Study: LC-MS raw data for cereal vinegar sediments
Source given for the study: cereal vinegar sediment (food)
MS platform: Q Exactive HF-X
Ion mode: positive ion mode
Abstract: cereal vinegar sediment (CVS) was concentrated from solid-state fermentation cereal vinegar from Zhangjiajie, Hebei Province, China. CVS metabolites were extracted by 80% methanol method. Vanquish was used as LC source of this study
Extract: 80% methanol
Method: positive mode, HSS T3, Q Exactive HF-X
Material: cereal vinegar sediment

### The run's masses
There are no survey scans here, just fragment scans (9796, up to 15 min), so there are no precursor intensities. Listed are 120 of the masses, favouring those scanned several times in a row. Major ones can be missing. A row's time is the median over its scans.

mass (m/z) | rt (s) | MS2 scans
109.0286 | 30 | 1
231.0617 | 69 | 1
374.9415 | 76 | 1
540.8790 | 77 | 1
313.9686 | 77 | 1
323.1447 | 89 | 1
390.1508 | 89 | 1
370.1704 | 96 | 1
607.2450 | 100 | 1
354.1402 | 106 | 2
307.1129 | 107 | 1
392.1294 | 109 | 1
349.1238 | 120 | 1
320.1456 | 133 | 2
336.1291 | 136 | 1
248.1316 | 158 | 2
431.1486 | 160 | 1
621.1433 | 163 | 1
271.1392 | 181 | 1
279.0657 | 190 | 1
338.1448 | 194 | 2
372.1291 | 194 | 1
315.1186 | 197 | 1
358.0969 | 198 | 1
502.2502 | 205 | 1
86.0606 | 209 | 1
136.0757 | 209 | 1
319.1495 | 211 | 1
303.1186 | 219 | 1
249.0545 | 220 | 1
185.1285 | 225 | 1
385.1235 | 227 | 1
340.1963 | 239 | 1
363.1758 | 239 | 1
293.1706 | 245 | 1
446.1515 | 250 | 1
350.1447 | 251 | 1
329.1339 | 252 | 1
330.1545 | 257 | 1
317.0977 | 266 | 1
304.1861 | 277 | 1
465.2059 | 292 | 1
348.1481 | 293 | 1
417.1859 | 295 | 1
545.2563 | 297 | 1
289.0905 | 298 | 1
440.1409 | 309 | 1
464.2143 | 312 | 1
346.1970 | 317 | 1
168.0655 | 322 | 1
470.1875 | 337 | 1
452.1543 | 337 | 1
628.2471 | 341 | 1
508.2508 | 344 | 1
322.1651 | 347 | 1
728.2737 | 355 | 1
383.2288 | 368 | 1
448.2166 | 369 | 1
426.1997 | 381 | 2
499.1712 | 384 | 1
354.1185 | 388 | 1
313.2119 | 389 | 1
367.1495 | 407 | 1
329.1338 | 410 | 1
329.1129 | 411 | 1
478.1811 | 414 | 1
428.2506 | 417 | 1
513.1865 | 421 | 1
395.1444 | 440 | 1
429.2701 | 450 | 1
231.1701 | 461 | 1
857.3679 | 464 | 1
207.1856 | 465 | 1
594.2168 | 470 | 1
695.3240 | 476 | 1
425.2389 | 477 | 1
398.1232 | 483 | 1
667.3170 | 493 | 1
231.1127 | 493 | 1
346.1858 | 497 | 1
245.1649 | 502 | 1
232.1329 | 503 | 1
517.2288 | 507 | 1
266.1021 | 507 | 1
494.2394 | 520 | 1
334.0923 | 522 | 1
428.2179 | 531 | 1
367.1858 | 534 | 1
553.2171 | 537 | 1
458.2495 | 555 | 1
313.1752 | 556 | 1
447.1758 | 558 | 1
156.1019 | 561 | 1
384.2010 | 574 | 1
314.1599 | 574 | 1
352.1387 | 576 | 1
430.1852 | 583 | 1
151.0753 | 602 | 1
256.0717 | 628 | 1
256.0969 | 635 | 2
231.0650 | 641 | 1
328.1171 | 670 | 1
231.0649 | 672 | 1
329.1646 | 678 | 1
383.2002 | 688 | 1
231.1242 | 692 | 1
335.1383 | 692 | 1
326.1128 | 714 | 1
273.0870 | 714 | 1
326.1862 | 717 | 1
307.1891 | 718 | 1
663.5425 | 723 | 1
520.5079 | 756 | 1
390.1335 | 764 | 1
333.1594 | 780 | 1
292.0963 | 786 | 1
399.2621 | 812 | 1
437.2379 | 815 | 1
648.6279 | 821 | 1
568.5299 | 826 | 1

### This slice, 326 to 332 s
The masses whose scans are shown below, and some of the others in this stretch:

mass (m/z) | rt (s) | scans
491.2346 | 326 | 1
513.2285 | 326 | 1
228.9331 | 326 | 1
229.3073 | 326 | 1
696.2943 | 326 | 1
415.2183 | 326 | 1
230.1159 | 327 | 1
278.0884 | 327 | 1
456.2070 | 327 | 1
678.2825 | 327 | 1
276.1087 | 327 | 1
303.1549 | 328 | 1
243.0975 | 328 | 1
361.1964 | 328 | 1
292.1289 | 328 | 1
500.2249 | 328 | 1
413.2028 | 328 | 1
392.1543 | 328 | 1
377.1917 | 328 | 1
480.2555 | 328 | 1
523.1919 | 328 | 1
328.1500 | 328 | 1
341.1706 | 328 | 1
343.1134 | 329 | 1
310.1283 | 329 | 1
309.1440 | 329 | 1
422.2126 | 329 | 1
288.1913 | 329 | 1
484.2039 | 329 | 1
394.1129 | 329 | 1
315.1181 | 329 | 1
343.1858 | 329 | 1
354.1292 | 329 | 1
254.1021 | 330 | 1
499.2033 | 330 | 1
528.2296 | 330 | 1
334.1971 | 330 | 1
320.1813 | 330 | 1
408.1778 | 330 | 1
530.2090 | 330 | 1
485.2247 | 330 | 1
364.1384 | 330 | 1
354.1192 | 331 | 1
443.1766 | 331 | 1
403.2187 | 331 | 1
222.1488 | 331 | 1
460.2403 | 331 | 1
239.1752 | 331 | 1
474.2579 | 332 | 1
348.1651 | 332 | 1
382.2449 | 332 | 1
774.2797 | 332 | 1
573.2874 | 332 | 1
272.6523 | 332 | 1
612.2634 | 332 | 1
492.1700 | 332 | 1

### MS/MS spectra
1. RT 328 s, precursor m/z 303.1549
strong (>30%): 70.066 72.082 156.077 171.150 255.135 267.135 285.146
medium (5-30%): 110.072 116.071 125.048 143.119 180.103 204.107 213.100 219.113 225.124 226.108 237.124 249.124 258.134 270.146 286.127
Ion formula probably C13H23N2O6+.
Assigned peaks:
- 70.066 C4H8N+
- 72.082 C4H10N+
- 116.071 C5H10NO2+
- 125.048 C6H7NO2+•
- 143.119 C7H15N2O+
- 171.150 C9H19N2O+
- 180.103 C10H14NO2+
- 213.100 C10H15NO4+•
- 219.113 C12H15N2O2+
- 225.124 C11H17N2O3+
- 226.108 C11H16NO4+
- 237.124 C12H17N2O3+
- 249.124 C13H17N2O3+
- 255.135 C12H19N2O4+
- 258.134 C12H20NO5+
- 267.135 C13H19N2O4+
- 285.146 C13H21N2O5+

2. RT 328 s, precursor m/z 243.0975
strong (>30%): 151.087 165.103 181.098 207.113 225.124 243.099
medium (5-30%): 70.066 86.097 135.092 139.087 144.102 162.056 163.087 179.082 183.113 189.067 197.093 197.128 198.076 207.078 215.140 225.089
Composition C10H15N2O5+; not identified further.
Assigned peaks:
- 70.066 C4H8N+
- 86.097 C5H12N+
- 135.092 C8H11N2+
- 139.087 C7H11N2O+
- 144.102 C7H14NO2+
- 151.087 C8H11N2O+
- 162.056 C9H8NO2+
- 163.087 C9H11N2O+
- 165.103 C9H13N2O+
- 179.082 C9H11N2O2+
- 181.098 C9H13N2O2+
- 189.067 C10H9N2O2+
- 197.093 C9H13N2O3+
- 198.076 C9H12NO4+
- 207.078 C10H11N2O3+
- 225.089 C10H13N2O4+
- 243.099 C10H15N2O5+ precursor

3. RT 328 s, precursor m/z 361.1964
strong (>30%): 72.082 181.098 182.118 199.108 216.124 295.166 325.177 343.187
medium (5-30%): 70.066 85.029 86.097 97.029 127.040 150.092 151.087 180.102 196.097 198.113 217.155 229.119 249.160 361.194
Ion formula probably C16H29N2O7+.
Assigned peaks:
- 70.066 C4H8N+
- 72.082 C4H10N+
- 85.029 C4H5O2+
- 86.097 C5H12N+
- 97.029 C5H5O2+
- 127.040 C6H7O3+
- 150.092 C9H12NO+
- 151.087 C8H11N2O+
- 180.102 C10H14NO2+
- 181.098 C9H13N2O2+
- 182.118 C10H16NO2+
- 196.097 C10H14NO3+
- 198.113 C10H16NO3+
- 199.108 C9H15N2O3+
- 216.124 C10H18NO4+
- 217.155 C10H21N2O3+
- 229.119 C10H17N2O4+
- 249.160 C14H21N2O2+
- 295.166 C15H23N2O4+
- 325.177 C16H25N2O5+
- 343.187 C16H27N2O6+

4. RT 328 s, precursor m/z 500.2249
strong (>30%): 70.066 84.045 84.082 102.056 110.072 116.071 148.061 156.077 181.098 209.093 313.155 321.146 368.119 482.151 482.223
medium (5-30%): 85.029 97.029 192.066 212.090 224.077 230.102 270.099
Fragments with one fitting formula: 156.077 C6H10N3O2+, 116.071 C5H10NO2+, 110.072 C5H8N3+, 102.056 C4H8NO2+, 97.029 C5H5O2+, 85.029 C4H5O2+, 84.082 C5H10N+, 84.045 C4H6NO+, 70.066 C4H8N+. Formula: undetermined. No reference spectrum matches.

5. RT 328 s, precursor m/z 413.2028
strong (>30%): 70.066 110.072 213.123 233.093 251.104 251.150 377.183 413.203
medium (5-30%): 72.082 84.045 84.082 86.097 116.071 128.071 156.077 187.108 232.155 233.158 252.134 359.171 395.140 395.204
Neutral losses: 2 H2O to 377.183, C6H10O5 to 251.150. Fragments with one fitting formula: 156.077 C6H10N3O2+, 128.071 C6H10NO2+, 116.071 C5H10NO2+, 110.072 C5H8N3+, 86.097 C5H12N+, 84.082 C5H10N+, 84.045 C4H6NO+, 72.082 C4H10N+, 70.066 C4H8N+. Formula candidates: C18H29N4O7+, score 0.13. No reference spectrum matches.

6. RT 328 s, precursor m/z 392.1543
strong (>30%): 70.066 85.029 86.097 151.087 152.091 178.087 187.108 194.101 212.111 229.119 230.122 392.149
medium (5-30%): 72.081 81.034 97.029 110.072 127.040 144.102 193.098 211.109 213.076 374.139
Fragments with one fitting formula: 151.087 C8H11N2O+, 144.102 C7H14NO2+, 127.040 C6H7O3+, 110.072 C5H8N3+, 97.029 C5H5O2+, 86.097 C5H12N+, 85.029 C4H5O2+, 81.034 C5H5O+, 72.081 C4H10N+, 70.066 C4H8N+. Formula: undetermined. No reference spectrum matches.

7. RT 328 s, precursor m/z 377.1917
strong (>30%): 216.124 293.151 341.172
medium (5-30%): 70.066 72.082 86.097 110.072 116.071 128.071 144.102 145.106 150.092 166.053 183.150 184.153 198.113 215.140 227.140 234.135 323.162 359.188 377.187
Ion C16H29N2O8+, likely [M+H]+ of C16H28N2O8; structure open. Likely class: Carboxylic acids and derivatives.
Assigned peaks:
- 70.066 C4H8N+
- 72.082 C4H10N+
- 86.097 C5H12N+
- 116.071 C5H10NO2+
- 128.071 C6H10NO2+
- 144.102 C7H14NO2+
- 150.092 C9H12NO+
- 183.150 C10H19N2O+
- 198.113 C10H16NO3+
- 215.140 C10H19N2O3+
- 216.124 C10H18NO4+
- 227.140 C11H19N2O3+
- 234.135 C10H20NO5+
- 293.151 C15H21N2O4+
- 323.162 C16H23N2O5+
- 341.172 C16H25N2O6+
Possible structures for C16H28N2O8 [M+H]+ (probability):
- CC(C)C(NCC(=O)C(O)C(O)C(O)CO)C(=O)N1CCCC1C(=O)O (in silico) 9%
- CC(C)C(NCC1(O)OC(CO)C(O)C1O)C(=O)N1CCCC1C(=O)O (in silico) 5%
- none of these 86%

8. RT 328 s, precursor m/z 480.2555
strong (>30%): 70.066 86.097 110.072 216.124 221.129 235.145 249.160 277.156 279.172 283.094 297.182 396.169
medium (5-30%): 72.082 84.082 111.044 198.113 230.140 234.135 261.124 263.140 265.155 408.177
Fragments with one fitting formula: 111.044 C6H7O2+, 110.072 C5H8N3+, 86.097 C5H12N+, 84.082 C5H10N+, 72.082 C4H10N+, 70.066 C4H8N+. Formula: undetermined. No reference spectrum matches.

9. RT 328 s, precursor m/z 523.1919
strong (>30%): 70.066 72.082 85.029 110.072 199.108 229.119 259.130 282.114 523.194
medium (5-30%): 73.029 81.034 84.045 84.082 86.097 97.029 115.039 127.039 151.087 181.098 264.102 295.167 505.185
Neutral losses: H2O to 505.185. Formula candidates: C24H31N2O11+, score 0.69. Assuming C24H31N2O11+: peaks explained: 505.185 C24H29N2O10+, 295.167 C15H23N2O4+, 282.114 C17H16NO3+, 259.130 C11H19N2O5+, 229.119 C10H17N2O4+, 199.108 C9H15N2O3+, 181.098 C9H13N2O2+, 151.087 C8H11N2O+, 127.039 C6H7O3+, 115.039 C5H7O3+, 97.029 C5H5O2+, 86.097 C5H12N+, 85.029 C4H5O2+, 84.082 C5H10N+, 84.045 C4H6NO+, 81.034 C5H5O+, 73.029 C3H5O2+, 72.082 C4H10N+, 70.066 C4H8N+. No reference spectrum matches.

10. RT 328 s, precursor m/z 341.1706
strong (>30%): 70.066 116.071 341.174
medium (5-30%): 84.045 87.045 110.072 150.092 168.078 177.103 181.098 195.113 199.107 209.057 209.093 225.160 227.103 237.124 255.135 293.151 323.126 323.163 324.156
Ion formula probably C16H25N2O6+.
Assigned peaks:
- 70.066 C4H8N+
- 84.045 C4H6NO+
- 87.045 C4H7O2+
- 116.071 C5H10NO2+
- 150.092 C9H12NO+
- 168.078 C9H12O3+•
- 177.103 C10H13N2O+
- 181.098 C9H13N2O2+
- 195.113 C10H15N2O2+
- 209.057 C9H9N2O4+
- 209.093 C10H13N2O3+
- 225.160 C12H21N2O2+
- 227.103 C10H15N2O4+
- 237.124 C12H17N2O3+
- 255.135 C12H19N2O4+
- 293.151 C15H21N2O4+
- 341.174 C16H25N2O6+ precursor

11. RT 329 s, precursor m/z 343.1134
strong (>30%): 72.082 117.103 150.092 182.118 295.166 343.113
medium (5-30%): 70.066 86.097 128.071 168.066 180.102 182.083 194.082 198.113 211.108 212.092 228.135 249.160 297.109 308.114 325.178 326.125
Ion formula probably C14H19N2O8+.
Assigned peaks:
- 70.066 C4H8N+
- 72.082 C4H10N+
- 86.097 C5H12N+
- 117.103 C5H13N2O+
- 128.071 C6H10NO2+
- 150.092 C9H12NO+
- 168.066 C8H10NO3+
- 180.102 C10H14NO2+
- 182.083 C9H12NO3+
- 182.118 C10H16NO2+
- 194.082 C10H12NO3+
- 198.113 C10H16NO3+
- 211.108 C10H15N2O3+
- 212.092 C10H14NO4+
- 297.109 C13H17N2O6+
- 343.113 C14H19N2O8+ precursor

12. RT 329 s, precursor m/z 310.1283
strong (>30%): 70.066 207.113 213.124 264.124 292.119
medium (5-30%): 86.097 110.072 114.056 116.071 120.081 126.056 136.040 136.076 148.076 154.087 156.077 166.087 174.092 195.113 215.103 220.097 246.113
Neutral losses: H2O to 292.119, CH2O2 to 264.124, CH2O2 + H2O to 246.113, C6H10O5 to 148.076. Fragments with one fitting formula: 156.077 C6H10N3O2+, 154.087 C8H12NO2+, 136.076 C8H10NO+, 126.056 C6H8NO2+, 120.081 C8H10N+, 116.071 C5H10NO2+, 114.056 C5H8NO2+, 110.072 C5H8N3+, 86.097 C5H12N+, 70.066 C4H8N+. Formula: undetermined. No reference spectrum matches.

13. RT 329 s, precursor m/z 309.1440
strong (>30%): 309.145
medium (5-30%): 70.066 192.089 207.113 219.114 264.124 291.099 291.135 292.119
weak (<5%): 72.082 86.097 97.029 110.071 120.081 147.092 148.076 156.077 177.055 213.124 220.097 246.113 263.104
Ion formula probably C15H21N2O5+.
Assigned peaks:
- 70.066 C4H8N+
- 72.082 C4H10N+
- 86.097 C5H12N+
- 97.029 C5H5O2+
- 120.081 C8H10N+
- 147.092 C9H11N2+
- 148.076 C9H10NO+
- 177.055 C10H9O3+
- 207.113 C11H15N2O2+
- 213.124 C10H17N2O3+
- 219.114 C12H15N2O2+
- 220.097 C12H14NO3+
- 246.113 C14H16NO3+
- 263.104 C13H15N2O4+
- 264.124 C14H18NO4+
- 291.135 C15H19N2O4+
- 292.119 C15H18NO5+
- 309.145 C15H21N2O5+ precursor

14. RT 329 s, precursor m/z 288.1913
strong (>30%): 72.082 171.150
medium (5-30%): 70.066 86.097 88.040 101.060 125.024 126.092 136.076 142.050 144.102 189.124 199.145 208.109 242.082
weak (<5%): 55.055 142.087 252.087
Ion C13H26N3O4+, likely [M+H]+ of C13H25N3O4; structure open.
Assigned peaks:
- 55.055 C4H7+
- 70.066 C4H8N+
- 72.082 C4H10N+
- 86.097 C5H12N+
- 88.040 C3H6NO2+
- 101.060 C5H9O2+
- 125.024 C6H5O3+
- 126.092 C7H12NO+
- 136.076 C8H10NO+
- 142.050 C6H8NO3+
- 142.087 C7H12NO2+
- 144.102 C7H14NO2+
- 171.150 C9H19N2O+
- 189.124 C8H17N2O3+
- 199.145 C10H19N2O2+
- 208.109 C10H14N3O2+

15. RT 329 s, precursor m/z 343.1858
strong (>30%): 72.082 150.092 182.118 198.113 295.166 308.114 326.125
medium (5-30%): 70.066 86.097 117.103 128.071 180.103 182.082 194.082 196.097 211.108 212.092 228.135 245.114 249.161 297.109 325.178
Ion formula probably C16H27N2O6+.
Assigned peaks:
- 70.066 C4H8N+
- 72.082 C4H10N+
- 86.097 C5H12N+
- 117.103 C5H13N2O+
- 128.071 C6H10NO2+
- 150.092 C9H12NO+
- 180.103 C10H14NO2+
- 182.082 C9H12NO3+
- 182.118 C10H16NO2+
- 194.082 C10H12NO3+
- 196.097 C10H14NO3+
- 198.113 C10H16NO3+
- 211.108 C10H15N2O3+
- 212.092 C10H14NO4+
- 245.114 C10H17N2O5+
- 249.161 C14H21N2O2+
- 295.166 C15H23N2O4+
- 325.178 C16H25N2O5+

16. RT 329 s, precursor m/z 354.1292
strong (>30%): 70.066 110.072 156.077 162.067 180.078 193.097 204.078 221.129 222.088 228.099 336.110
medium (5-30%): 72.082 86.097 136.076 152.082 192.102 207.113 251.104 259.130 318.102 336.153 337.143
Ion formula probably C15H20N3O7+.
Assigned peaks:
- 70.066 C4H8N+
- 72.082 C4H10N+
- 86.097 C5H12N+
- 110.072 C5H8N3+
- 136.076 C8H10NO+
- 152.082 C7H10N3O+
- 156.077 C6H10N3O2+
- 162.067 C8H8N3O+
- 180.078 C8H10N3O2+
- 192.102 C11H14NO2+
- 193.097 C10H13N2O2+
- 204.078 C10H10N3O2+
- 207.113 C11H15N2O2+
- 221.129 C12H17N2O2+
- 222.088 C10H12N3O3+
- 228.099 C9H14N3O4+
- 251.104 C12H15N2O4+

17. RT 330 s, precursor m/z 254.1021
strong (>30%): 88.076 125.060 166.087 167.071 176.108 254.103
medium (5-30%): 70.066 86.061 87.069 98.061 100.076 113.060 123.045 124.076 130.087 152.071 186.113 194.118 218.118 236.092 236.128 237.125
Composition C12H16NO5+; not identified further.
Assigned peaks:
- 70.066 C4H8N+
- 86.061 C4H8NO+
- 88.076 C4H10NO+
- 98.061 C5H8NO+
- 100.076 C5H10NO+
- 113.060 C6H9O2+
- 123.045 C7H7O2+
- 124.076 C7H10NO+
- 125.060 C7H9O2+
- 130.087 C6H12NO2+
- 152.071 C8H10NO2+
- 166.087 C9H12NO2+
- 167.071 C9H11O3+
- 176.108 C11H14NO+
- 236.092 C12H14NO4+
- 254.103 C12H16NO5+ precursor

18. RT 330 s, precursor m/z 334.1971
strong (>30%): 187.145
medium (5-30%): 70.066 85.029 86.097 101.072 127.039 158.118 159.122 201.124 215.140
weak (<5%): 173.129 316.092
Ion C14H28N3O6+, likely [M+H]+ of C14H27N3O6; structure open.
Assigned peaks:
- 70.066 C4H8N+
- 85.029 C4H5O2+
- 86.097 C5H12N+
- 101.072 C4H9N2O+
- 127.039 C6H7O3+
- 158.118 C8H16NO2+
- 173.129 C8H17N2O2+
- 187.145 C9H19N2O2+
- 201.124 C9H17N2O3+
- 215.140 C10H19N2O3+

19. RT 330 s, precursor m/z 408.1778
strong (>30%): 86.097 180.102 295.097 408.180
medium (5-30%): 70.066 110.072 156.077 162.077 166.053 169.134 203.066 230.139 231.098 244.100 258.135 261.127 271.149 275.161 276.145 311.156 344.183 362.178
Fragments with one fitting formula: 156.077 C6H10N3O2+, 110.072 C5H8N3+, 86.097 C5H12N+, 70.066 C4H8N+. Formula: undetermined. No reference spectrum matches.

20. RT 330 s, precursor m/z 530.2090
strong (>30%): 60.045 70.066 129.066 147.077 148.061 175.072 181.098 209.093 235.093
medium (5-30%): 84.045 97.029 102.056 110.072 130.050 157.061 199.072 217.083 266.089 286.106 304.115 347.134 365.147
Ion C21H32N5O11+, likely [M+H]+ of C21H31N5O11; structure open. Likely class: Polypeptides.
Assigned peaks:
- 60.045 C2H6NO+
- 70.066 C4H8N+
- 84.045 C4H6NO+
- 97.029 C5H5O2+
- 102.056 C4H8NO2+
- 110.072 C5H8N3+
- 129.066 C5H9N2O2+
- 130.050 C5H8NO3+
- 147.077 C5H11N2O3+
- 148.061 C5H10NO4+
- 157.061 C6H9N2O3+
- 175.072 C6H11N2O4+
- 181.098 C9H13N2O2+
- 199.072 C8H11N2O4+
- 209.093 C10H13N2O3+
- 217.083 C8H13N2O5+
- 235.093 C8H15N2O6+
- 286.106 C13H18O7+•
- 304.115 C11H18N3O7+
- 347.134 C13H21N3O8+•

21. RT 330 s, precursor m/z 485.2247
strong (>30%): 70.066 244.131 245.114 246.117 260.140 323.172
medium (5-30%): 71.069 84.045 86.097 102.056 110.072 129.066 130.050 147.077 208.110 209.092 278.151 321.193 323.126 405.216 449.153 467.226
Fragments with one fitting formula: 147.077 C5H11N2O3+, 130.050 C5H8NO3+, 129.066 C5H9N2O2+, 110.072 C5H8N3+, 102.056 C4H8NO2+, 86.097 C5H12N+, 84.045 C4H6NO+, 70.066 C4H8N+. Formula: undetermined. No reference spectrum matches.

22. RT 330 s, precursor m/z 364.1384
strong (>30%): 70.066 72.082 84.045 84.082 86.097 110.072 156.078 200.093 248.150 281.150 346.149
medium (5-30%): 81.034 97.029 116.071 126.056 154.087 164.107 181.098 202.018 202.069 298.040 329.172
Fragments with one fitting formula: 164.107 C10H14NO+, 156.078 C6H10N3O2+, 154.087 C8H12NO2+, 126.056 C6H8NO2+, 116.071 C5H10NO2+, 110.072 C5H8N3+, 97.029 C5H5O2+, 86.097 C5H12N+, 84.082 C5H10N+, 84.045 C4H6NO+, 81.034 C5H5O+, 72.082 C4H10N+, 70.066 C4H8N+. Formula: undetermined. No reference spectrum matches.

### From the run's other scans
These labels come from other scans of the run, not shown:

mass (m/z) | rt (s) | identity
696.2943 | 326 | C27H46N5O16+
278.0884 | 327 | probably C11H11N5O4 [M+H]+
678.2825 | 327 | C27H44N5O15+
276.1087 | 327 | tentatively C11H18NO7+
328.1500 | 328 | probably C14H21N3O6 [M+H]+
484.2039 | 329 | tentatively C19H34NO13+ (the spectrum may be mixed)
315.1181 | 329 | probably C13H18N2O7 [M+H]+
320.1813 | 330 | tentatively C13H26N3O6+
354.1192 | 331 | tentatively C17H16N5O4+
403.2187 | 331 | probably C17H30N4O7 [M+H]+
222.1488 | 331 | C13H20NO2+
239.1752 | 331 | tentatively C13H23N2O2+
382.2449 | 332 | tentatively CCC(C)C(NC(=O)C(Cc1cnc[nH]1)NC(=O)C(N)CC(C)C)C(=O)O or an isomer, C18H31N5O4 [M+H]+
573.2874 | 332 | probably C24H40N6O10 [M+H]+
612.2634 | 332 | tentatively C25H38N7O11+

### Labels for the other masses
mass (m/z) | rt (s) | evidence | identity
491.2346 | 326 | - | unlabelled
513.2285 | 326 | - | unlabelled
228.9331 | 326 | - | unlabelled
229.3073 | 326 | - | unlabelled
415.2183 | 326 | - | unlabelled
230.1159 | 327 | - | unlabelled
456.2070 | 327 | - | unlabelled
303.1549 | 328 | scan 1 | tentatively C13H23N2O6+
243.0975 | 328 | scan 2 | C10H15N2O5+
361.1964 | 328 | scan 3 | tentatively C16H29N2O7+
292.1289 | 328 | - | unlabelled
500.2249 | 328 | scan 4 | unlabelled
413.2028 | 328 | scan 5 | unlabelled
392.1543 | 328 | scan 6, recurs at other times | unlabelled (perhaps background, or a peak's tail)
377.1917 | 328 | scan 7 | probably C16H28N2O8 [M+H]+
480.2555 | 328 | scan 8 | unlabelled
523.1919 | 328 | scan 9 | unlabelled
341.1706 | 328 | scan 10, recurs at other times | tentatively C16H25N2O6+ (perhaps background, or a peak's tail)
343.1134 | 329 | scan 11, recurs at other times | tentatively C14H19N2O8+ (perhaps background, or a peak's tail)
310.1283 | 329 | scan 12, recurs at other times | unlabelled (perhaps background, or a peak's tail)
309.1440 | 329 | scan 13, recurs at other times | tentatively C15H21N2O5+ (perhaps background, or a peak's tail)
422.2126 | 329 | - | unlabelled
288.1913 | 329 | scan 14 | probably C13H25N3O4 [M+H]+
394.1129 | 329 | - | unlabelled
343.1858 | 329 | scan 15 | tentatively C16H27N2O6+
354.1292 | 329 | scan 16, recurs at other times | tentatively C15H20N3O7+ (perhaps background, or a peak's tail)
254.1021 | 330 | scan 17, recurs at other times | C12H16NO5+ (perhaps background, or a peak's tail)
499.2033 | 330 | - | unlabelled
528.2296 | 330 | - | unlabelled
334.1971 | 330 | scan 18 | probably C14H27N3O6 [M+H]+
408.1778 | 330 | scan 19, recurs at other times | unlabelled (perhaps background, or a peak's tail)
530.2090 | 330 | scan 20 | probably C21H31N5O11 [M+H]+
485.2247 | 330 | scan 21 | unlabelled
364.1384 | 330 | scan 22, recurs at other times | unlabelled (perhaps background, or a peak's tail)
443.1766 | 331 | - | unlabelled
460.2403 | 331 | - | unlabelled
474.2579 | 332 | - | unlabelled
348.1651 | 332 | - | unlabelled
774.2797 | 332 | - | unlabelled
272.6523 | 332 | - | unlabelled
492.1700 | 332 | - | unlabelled